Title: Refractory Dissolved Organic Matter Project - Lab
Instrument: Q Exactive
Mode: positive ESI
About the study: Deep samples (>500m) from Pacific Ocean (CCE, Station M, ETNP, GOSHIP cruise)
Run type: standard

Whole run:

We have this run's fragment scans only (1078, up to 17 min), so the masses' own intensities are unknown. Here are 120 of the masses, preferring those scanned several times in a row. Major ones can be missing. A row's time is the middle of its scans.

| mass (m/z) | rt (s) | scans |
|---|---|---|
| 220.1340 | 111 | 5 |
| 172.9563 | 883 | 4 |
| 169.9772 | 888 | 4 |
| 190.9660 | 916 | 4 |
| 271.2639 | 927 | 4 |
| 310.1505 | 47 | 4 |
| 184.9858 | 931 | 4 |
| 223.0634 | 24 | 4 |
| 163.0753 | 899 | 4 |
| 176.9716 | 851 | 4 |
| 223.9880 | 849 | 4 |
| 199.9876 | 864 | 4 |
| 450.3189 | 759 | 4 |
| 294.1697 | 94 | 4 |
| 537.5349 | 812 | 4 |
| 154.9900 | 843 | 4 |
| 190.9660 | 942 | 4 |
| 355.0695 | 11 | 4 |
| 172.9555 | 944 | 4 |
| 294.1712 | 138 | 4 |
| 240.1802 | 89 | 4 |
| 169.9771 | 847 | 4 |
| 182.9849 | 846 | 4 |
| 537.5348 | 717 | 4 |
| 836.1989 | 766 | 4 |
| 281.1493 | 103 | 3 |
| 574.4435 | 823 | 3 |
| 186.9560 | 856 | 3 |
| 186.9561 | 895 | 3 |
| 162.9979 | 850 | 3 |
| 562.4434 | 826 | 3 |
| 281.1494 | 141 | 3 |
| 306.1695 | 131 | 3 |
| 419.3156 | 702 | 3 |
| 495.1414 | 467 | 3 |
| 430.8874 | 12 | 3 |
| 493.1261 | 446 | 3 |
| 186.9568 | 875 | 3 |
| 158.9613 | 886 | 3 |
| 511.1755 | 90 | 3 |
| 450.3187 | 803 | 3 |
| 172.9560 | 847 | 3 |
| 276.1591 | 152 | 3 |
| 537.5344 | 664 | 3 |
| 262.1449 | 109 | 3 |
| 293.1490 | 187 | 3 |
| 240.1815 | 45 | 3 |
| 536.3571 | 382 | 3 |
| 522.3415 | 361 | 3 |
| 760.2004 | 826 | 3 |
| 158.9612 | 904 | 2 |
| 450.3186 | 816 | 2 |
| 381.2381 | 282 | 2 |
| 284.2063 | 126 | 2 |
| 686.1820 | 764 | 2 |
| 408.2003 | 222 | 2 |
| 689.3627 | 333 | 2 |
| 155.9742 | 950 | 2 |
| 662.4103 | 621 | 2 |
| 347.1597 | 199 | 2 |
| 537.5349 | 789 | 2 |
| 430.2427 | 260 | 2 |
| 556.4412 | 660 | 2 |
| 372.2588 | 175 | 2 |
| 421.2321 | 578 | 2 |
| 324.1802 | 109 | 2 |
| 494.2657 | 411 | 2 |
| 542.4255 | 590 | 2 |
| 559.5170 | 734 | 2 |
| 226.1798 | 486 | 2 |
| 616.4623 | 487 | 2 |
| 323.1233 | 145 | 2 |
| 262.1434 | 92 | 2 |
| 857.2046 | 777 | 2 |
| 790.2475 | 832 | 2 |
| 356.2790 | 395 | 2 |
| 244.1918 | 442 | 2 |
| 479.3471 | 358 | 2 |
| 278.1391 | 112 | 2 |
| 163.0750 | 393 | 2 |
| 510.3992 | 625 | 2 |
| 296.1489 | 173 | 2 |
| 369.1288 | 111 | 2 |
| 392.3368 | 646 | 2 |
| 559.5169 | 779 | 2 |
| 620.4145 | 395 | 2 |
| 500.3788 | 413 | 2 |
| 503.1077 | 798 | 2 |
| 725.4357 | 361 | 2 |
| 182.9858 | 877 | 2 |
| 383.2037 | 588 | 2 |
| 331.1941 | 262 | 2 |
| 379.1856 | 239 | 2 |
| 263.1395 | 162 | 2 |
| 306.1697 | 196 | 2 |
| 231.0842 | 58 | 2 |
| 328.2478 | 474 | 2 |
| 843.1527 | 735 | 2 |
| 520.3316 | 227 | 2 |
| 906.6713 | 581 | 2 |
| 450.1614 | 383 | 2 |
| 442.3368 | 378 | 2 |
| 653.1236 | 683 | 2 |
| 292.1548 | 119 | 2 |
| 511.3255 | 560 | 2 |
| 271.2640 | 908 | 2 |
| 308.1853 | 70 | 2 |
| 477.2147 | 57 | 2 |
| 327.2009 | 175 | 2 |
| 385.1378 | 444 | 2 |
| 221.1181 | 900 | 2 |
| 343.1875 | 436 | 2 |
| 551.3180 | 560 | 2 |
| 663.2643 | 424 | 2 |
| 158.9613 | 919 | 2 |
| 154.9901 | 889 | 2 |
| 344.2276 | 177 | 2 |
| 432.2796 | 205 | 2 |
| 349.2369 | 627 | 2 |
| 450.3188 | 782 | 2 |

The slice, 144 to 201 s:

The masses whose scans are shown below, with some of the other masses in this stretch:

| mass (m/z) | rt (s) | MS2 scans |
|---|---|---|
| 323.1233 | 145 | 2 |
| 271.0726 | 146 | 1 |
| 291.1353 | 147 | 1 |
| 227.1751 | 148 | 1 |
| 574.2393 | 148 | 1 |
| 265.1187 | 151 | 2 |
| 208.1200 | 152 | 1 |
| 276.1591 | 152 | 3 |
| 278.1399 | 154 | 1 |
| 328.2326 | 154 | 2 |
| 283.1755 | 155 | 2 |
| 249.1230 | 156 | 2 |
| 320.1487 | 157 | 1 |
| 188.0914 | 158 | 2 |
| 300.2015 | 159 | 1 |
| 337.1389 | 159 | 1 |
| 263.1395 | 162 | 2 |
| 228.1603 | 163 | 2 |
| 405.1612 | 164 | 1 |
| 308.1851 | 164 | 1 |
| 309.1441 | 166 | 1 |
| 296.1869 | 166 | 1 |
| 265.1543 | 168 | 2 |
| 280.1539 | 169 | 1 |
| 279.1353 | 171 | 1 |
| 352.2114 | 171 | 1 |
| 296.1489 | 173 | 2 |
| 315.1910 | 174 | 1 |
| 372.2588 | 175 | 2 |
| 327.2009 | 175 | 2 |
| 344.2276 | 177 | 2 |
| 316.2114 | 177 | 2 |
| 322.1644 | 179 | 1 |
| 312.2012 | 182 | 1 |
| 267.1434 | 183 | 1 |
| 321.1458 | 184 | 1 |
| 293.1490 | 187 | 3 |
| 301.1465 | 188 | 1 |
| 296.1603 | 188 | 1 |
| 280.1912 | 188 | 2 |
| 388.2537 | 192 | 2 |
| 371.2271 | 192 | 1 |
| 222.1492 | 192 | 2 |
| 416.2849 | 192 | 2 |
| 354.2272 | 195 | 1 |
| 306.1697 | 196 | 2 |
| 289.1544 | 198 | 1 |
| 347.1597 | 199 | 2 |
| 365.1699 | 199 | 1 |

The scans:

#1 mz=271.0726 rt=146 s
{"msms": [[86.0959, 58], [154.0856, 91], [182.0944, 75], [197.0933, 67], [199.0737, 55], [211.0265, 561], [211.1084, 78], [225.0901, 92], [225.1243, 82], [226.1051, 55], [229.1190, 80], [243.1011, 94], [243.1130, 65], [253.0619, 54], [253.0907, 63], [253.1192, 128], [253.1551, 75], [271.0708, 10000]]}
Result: By mass alone: 154.0856 C8H12NO2+, 86.0959 C5H12N+.

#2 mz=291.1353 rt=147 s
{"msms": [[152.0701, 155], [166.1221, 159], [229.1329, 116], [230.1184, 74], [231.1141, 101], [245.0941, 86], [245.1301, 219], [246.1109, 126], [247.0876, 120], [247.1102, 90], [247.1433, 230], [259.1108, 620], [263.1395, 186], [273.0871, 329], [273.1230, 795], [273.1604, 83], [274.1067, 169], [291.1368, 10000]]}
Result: Losses from the precursor: CO to 263.1395, CH2O2 to 245.1301, C2H6O to 245.0941, C2H4O2 to 231.1141. By mass alone: 166.1221 C10H16NO+, 152.0701 C8H10NO2+.

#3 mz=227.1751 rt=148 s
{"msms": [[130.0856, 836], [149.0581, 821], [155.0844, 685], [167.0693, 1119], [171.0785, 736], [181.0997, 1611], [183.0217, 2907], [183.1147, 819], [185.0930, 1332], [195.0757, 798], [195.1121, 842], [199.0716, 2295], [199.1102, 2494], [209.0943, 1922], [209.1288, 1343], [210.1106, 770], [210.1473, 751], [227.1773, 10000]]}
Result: Losses from the precursor: NH3 to 210.1473. Best ion formula, uncertain: C12H23N2O2+. This scan alone may not settle the call.

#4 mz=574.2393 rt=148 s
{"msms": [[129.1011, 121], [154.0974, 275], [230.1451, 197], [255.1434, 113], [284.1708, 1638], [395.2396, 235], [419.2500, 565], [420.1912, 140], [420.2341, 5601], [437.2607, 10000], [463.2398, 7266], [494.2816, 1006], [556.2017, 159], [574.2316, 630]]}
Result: Losses from the precursor: SO3 to 494.2816. Fragments: 463.2398 C20H31N8O5+, 437.2607 C19H33N8O4+, 284.1708 C12H22N5O3+. Best ion formula, uncertain: C21H36N9O8S+.

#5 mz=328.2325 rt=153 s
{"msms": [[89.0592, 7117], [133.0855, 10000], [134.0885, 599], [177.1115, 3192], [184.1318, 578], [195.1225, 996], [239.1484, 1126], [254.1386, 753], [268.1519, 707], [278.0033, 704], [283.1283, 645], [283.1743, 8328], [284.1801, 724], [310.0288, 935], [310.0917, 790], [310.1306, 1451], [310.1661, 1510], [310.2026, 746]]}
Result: Losses from the precursor: C2H7N to 283.1743. Assigned ions: 283.1743 C12H27O7+, 239.1484 C10H23O6+, 195.1225 C8H19O5+, 177.1115 C8H17O4+, 133.0855 C6H13O3+, 89.0592 C4H9O2+. Best ion formula, uncertain: C14H34NO7+.
Candidates for C14H30O7 [M+NH4]+, with the chance of each:
CCOCCOCCOCCOCCOCCOCCO: 0.15
CCC(O)COCCOCCOCCOCCOCCO: 0.04
something else: 0.81

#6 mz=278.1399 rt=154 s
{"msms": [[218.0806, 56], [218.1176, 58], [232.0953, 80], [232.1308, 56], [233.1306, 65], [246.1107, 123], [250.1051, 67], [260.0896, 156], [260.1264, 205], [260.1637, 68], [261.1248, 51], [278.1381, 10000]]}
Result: Losses from the precursor: C2H4O2 to 218.1176. Fragments: 260.1264 C15H18NO3+, 246.1107 C14H16NO3+, 232.0953 C13H14NO3+, 218.1176 C13H16NO2+, 218.0806 C12H12NO3+. Best ion formula, uncertain: C15H20NO4+.

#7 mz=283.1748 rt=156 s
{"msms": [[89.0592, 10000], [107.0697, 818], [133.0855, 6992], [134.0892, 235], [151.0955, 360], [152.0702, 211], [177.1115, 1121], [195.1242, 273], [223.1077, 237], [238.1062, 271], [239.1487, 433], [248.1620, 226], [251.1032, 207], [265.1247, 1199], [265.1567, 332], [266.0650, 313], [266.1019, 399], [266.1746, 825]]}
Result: Assigned ions: 239.1487 C10H23O6+, 177.1115 C8H17O4+, 133.0855 C6H13O3+, 89.0592 C4H9O2+. C12H26O7, [M+H]+: Hexaethylene glycol or an isomer (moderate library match). OCCOCCOCCOCCOCCOCCO. Belongs to Organic oxygen compounds > Organooxygen compounds.

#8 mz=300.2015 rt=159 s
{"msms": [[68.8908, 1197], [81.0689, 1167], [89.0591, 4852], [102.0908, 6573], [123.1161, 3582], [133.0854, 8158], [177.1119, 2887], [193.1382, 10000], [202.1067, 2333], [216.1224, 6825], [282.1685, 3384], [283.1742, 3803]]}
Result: Appears at about the same time as scan 7, and together they fit one molecule, C12H26O7, as [M+H]+ there and [M+NH4]+ here. That would make the ion C12H30NO7+.

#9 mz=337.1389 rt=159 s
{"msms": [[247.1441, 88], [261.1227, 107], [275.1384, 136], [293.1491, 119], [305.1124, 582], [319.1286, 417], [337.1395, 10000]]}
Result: Losses from the precursor: H2O to 319.1286, CH4O to 305.1124, CO2 to 293.1491. Best ion formula, uncertain: C16H21N2O6+. This scan alone may not settle the call.

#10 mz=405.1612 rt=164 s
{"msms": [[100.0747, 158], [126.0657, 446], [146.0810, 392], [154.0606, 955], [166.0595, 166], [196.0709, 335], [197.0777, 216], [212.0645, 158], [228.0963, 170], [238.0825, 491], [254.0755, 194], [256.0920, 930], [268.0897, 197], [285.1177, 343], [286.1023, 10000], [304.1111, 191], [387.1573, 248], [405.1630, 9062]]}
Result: By mass alone: 154.0606 C6H8N3O2+. Ranked ion formulas (unconfirmed): C15H25N4O9+ 0.37.

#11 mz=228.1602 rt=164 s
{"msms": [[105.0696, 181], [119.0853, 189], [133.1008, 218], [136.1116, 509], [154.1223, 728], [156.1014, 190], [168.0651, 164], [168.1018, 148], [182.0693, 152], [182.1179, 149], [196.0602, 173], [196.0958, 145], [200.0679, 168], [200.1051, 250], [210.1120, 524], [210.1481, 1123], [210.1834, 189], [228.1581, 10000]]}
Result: Losses from the precursor: C2H6O to 182.1179. Peaks explained: 210.1481 C12H20NO2+, 156.1014 C8H14NO2+, 154.1223 C9H16NO+, 136.1116 C9H14N+, 133.1008 C10H13+, 119.0853 C9H11+. C12H22NO3+; most likely C12H21NO3 as [M+H]+. No structure assigned.

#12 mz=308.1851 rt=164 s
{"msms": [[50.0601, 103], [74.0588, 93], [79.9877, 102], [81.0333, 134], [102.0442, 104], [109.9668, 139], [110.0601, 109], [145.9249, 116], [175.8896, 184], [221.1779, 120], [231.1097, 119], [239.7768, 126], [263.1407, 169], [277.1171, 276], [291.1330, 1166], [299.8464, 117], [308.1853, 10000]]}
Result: Reads as metal adduct ion. This scan alone may not settle the call.

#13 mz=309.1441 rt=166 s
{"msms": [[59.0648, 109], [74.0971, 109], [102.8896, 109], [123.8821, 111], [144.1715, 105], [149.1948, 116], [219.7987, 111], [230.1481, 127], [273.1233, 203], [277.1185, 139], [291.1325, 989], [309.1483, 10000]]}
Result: Losses from the precursor: H2O to 291.1325, CH4O to 277.1185, 2 H2O to 273.1233. Ranked ion formulas (unconfirmed): C15H21N2O5+ 0.90. If right, neutral C15H20N2O5, [M+H]+. Assuming C15H21N2O5+: assigned ions: 291.1325 C15H19N2O4+, 277.1185 C14H17N2O4+, 273.1233 C15H17N2O3+, 74.0971 C4H12N+.

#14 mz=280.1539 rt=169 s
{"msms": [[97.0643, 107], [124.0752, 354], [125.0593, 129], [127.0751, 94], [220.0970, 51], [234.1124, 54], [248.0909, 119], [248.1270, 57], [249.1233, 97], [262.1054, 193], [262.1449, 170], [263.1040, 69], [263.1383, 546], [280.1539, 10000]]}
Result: Losses from the precursor: CH4O to 248.1270. Fragment formulas: 127.0751 C7H11O2+, 125.0593 C7H9O2+, 124.0752 C7H10NO+, 97.0643 C6H9O+. The ion is C15H22NO4+.

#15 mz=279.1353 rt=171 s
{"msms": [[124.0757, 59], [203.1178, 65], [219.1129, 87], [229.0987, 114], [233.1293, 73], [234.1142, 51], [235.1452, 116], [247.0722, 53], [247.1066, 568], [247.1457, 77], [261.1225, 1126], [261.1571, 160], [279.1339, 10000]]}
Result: Losses from the precursor: CO2 to 235.1452. By mass alone: 124.0757 C7H10NO+.

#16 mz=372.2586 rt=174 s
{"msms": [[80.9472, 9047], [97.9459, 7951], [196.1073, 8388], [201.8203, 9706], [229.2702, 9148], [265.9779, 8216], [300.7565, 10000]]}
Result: The ion is C16H38NO8+. This scan alone may not settle the call.

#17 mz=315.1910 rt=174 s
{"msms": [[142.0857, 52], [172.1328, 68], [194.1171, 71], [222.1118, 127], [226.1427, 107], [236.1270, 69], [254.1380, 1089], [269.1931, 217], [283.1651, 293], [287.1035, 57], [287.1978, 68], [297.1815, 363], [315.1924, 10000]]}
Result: Losses from the precursor: CH4O to 283.1651. Assigned ions: 283.1651 C14H23N2O4+, 254.1380 C13H20NO4+, 222.1118 C12H16NO3+. Best ion formula, uncertain: C15H27N2O5+.

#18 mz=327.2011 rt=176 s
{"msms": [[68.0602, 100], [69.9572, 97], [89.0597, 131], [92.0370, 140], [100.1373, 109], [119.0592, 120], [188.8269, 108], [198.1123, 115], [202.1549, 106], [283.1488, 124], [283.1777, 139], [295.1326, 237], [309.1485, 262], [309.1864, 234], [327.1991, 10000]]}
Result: Best ion formula, uncertain: C14H31O8+. This scan alone may not settle the call.

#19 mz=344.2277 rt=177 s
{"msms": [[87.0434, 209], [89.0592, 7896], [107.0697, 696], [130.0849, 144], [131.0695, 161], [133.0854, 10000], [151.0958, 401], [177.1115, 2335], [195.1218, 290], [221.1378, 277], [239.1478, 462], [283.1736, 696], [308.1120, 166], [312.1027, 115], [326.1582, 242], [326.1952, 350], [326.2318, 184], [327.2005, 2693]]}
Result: Assigned ions: 327.2005 C14H31O8+, 177.1115 C8H17O4+, 133.0854 C6H13O3+, 89.0592 C4H9O2+. [M+NH4]+ of C14H30O8: heptaethylene glycol, OCCOCCOCCOCCOCCOCCOCCO. Likely class: Organooxygen compounds.
Candidates for C14H30O8 [M+NH4]+, with the chance of each:
heptaethylene glycol, OCCOCCOCCOCCOCCOCCOCCO: 0.95
something else: 0.05

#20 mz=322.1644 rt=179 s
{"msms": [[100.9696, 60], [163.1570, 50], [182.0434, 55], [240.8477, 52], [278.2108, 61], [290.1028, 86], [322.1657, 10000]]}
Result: Best ion formula, uncertain: C17H24NO5+. This scan alone may not settle the call.

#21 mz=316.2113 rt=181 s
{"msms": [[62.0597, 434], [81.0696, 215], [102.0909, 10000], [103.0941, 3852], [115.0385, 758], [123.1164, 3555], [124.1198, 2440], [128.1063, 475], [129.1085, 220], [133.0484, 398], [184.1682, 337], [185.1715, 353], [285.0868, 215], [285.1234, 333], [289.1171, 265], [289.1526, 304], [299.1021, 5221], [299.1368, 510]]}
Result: C16H30NO5+; most likely C16H29NO5 as [M+H]+. No structure assigned. This scan alone may not settle the call.
Candidates for C16H29NO5 [M+H]+, with the chance of each:
COC(=O)CCC(=O)OCCN1C(C)(C)CC(O)CC1(C)C: 0.16
something else: 0.84

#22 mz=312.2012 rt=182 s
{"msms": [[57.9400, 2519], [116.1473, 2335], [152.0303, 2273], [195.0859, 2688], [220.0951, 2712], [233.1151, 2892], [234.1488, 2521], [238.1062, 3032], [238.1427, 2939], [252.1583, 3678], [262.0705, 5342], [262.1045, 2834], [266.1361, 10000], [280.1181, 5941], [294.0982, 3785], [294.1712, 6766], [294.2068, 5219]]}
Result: The ion is C13H30NO7+. This scan alone may not settle the call.

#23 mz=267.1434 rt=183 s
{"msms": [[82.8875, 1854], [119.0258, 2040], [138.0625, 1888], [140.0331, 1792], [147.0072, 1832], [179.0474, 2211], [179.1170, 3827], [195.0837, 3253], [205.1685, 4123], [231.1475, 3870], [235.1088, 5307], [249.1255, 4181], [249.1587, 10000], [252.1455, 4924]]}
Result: Best ion formula, uncertain: C11H23O7+. The call may need more than this one scan.

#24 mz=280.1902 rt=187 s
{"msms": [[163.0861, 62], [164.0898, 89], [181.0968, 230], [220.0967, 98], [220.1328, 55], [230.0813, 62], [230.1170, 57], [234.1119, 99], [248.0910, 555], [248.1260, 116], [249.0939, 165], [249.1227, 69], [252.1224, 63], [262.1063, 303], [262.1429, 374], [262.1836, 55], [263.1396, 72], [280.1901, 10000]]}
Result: Best ion formula, uncertain: C16H26NO3+. This ion alone may not settle the call.

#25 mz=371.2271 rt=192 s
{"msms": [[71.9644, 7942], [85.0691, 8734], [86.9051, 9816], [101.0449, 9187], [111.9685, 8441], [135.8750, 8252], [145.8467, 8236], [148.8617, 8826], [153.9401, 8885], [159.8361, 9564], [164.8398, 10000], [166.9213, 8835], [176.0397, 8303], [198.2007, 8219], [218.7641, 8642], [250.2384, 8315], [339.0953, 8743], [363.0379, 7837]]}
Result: The ion is C16H35O9+. This scan alone may not settle the call.

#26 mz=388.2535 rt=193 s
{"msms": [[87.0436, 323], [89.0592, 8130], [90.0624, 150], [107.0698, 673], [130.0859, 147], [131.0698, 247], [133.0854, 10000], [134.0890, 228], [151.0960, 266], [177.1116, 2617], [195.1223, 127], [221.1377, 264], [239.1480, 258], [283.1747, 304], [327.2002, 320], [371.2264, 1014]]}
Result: Assigned ions: 133.0854 C6H13O3+, 89.0592 C4H9O2+. [M+NH4]+ of C16H34O9: Octaethylene glycol, OCCOCCOCCOCCOCCOCCOCCOCCO.
Candidates for C16H34O9 [M+NH4]+, with the chance of each:
Octaethylene glycol, OCCOCCOCCOCCOCCOCCOCCOCCO: 0.90
something else: 0.10

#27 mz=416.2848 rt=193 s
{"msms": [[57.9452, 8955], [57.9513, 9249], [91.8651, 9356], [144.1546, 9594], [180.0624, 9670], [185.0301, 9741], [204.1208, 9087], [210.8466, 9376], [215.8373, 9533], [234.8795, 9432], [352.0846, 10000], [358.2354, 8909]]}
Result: Best ion formula, uncertain: C18H42NO9+. This scan alone may not settle the call.

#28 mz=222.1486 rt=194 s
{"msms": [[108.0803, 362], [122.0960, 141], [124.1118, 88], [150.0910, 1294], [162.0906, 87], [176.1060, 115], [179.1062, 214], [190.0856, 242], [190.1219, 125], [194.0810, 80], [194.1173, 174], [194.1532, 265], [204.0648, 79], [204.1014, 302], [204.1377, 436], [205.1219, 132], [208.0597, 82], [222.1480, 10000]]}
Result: Peaks explained: 204.1377 C13H18NO+, 194.1532 C12H20NO+, 150.0910 C9H12NO+, 108.0803 C7H10N+. The ion is C13H20NO2+.

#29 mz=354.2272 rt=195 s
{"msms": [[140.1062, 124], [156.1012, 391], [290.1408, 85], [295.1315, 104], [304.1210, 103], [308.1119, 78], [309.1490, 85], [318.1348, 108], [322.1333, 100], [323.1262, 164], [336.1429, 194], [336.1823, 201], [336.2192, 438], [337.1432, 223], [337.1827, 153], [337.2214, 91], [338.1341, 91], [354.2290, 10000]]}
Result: By mass alone: 156.1012 C8H14NO2+, 140.1062 C8H14NO+.

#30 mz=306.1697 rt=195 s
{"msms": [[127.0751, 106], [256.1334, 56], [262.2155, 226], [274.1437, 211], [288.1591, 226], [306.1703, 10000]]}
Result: Losses from the precursor: H2O to 288.1591, CH4O to 274.1437. Fragments: 288.1591 C17H22NO3+, 274.1437 C16H20NO3+, 127.0751 C7H11O2+. C17H24NO4+; most likely C17H23NO4 as [M+H]+. No structure assigned.
Candidates for C17H23NO4 [M+H]+, with the chance of each:
COC1CC=C2CCN3CCCC4(O)COC(=O)C=C4C23C1: 0.37
COC1CC=C2CCN3CCCC4(CO)OC(=O)C=C4C23C1: 0.17
something else: 0.46

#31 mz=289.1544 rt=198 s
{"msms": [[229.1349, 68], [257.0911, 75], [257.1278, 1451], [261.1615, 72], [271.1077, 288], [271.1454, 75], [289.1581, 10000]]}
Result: Losses from the precursor: CH4O to 257.1278. Ranked ion formulas (unconfirmed): C16H21N2O3+ 0.73. If right, neutral C16H20N2O3, [M+H]+.

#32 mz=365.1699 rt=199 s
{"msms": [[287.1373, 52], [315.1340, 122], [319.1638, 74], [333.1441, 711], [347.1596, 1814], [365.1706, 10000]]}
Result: Fragments: 347.1596 C18H23N2O5+, 333.1441 C17H21N2O5+. C18H25N2O6+; most likely C18H24N2O6 as [M+H]+. No structure assigned.

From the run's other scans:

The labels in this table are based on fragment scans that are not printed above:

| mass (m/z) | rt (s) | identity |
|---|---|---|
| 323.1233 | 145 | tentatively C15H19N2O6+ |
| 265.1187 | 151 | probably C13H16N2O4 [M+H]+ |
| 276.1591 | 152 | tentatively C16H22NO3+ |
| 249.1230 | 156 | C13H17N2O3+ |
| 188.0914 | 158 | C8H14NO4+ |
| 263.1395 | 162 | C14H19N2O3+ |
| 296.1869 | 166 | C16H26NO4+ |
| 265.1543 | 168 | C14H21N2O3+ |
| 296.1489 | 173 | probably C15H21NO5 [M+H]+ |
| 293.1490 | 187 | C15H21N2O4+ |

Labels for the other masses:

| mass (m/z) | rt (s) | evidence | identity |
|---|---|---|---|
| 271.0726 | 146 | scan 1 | no label |
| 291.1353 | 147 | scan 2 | no label |
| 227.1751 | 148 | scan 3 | tentatively C12H23N2O2+ |
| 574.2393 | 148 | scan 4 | tentatively C21H36N9O8S+ |
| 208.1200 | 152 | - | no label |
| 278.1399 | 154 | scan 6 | tentatively C15H20NO4+ |
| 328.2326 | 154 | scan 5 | tentatively C14H34NO7+, in a PEG-type series, so probably a contaminant |
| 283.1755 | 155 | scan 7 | tentatively Hexaethylene glycol or an isomer, C12H26O7 [M+H]+, usually a lab contaminant |
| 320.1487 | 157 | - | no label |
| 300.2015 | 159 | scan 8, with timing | probably [M+NH4]+ of the molecule that gives 283.1755 (tentatively Hexaethylene glycol or an isomer), usually a lab contaminant |
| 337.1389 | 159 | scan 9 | tentatively C16H21N2O6+ |
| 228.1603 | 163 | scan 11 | probably C12H21NO3 [M+H]+ |
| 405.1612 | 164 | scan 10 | no label |
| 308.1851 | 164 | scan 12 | probably a metal adduct ion |
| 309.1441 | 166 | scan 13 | no label |
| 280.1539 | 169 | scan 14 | probably C15H22NO4+ |
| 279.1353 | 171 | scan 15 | no label |
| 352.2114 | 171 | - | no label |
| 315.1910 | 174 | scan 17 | tentatively C15H27N2O5+ |
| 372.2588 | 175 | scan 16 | probably C16H38NO8+, in a PEG-type series, so probably a contaminant |
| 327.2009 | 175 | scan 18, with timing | probably [M+H]+ of the molecule that gives 344.2276 (heptaethylene glycol), usually a lab contaminant |
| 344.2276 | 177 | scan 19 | heptaethylene glycol, C14H30O8 [M+NH4]+, usually a lab contaminant |
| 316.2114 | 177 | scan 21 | probably C16H29NO5 [M+H]+ |
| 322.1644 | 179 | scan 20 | tentatively C17H24NO5+ |
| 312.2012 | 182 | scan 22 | probably C13H30NO7+ |
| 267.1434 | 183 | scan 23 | tentatively C11H23O7+ |
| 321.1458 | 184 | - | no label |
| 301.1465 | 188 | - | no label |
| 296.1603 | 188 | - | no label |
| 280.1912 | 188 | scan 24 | tentatively C16H26NO3+ |
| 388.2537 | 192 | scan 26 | Octaethylene glycol, C16H34O9 [M+NH4]+, usually a lab contaminant |
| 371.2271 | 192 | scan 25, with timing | probably [M+H]+ of the molecule that gives 388.2537 (Octaethylene glycol), usually a lab contaminant |
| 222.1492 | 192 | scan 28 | C13H20NO2+ |
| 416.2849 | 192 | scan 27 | tentatively C18H42NO9+, in a PEG-type series, so probably a contaminant |
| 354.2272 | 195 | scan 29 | no label |
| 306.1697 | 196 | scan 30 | probably C17H23NO4 [M+H]+ |
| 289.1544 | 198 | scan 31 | no label |
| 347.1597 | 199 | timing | probably [M+H-H2O]+ of the molecule that gives 365.1699 (C18H24N2O6) |
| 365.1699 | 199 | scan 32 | probably C18H24N2O6 [M+H]+ |

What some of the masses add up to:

- At 155 s, 2 masses probably come from one molecule, tentatively Hexaethylene glycol or an isomer (C12H26O7), usually a lab contaminant: 283.1755 [M+H]+ and 300.2015 [M+NH4]+.
- At 177 s, 2 masses probably come from one molecule, heptaethylene glycol (C14H30O8), usually a lab contaminant: 344.2276 [M+NH4]+ and 327.2009 [M+H]+.
- At 192 s, 2 masses probably come from one molecule, Octaethylene glycol (C16H34O9), usually a lab contaminant: 388.2537 [M+NH4]+ and 371.2271 [M+H]+.
- At 199 s, 2 masses probably come from one molecule, C18H24N2O6: 365.1699 [M+H]+ and 347.1597 [M+H-H2O]+.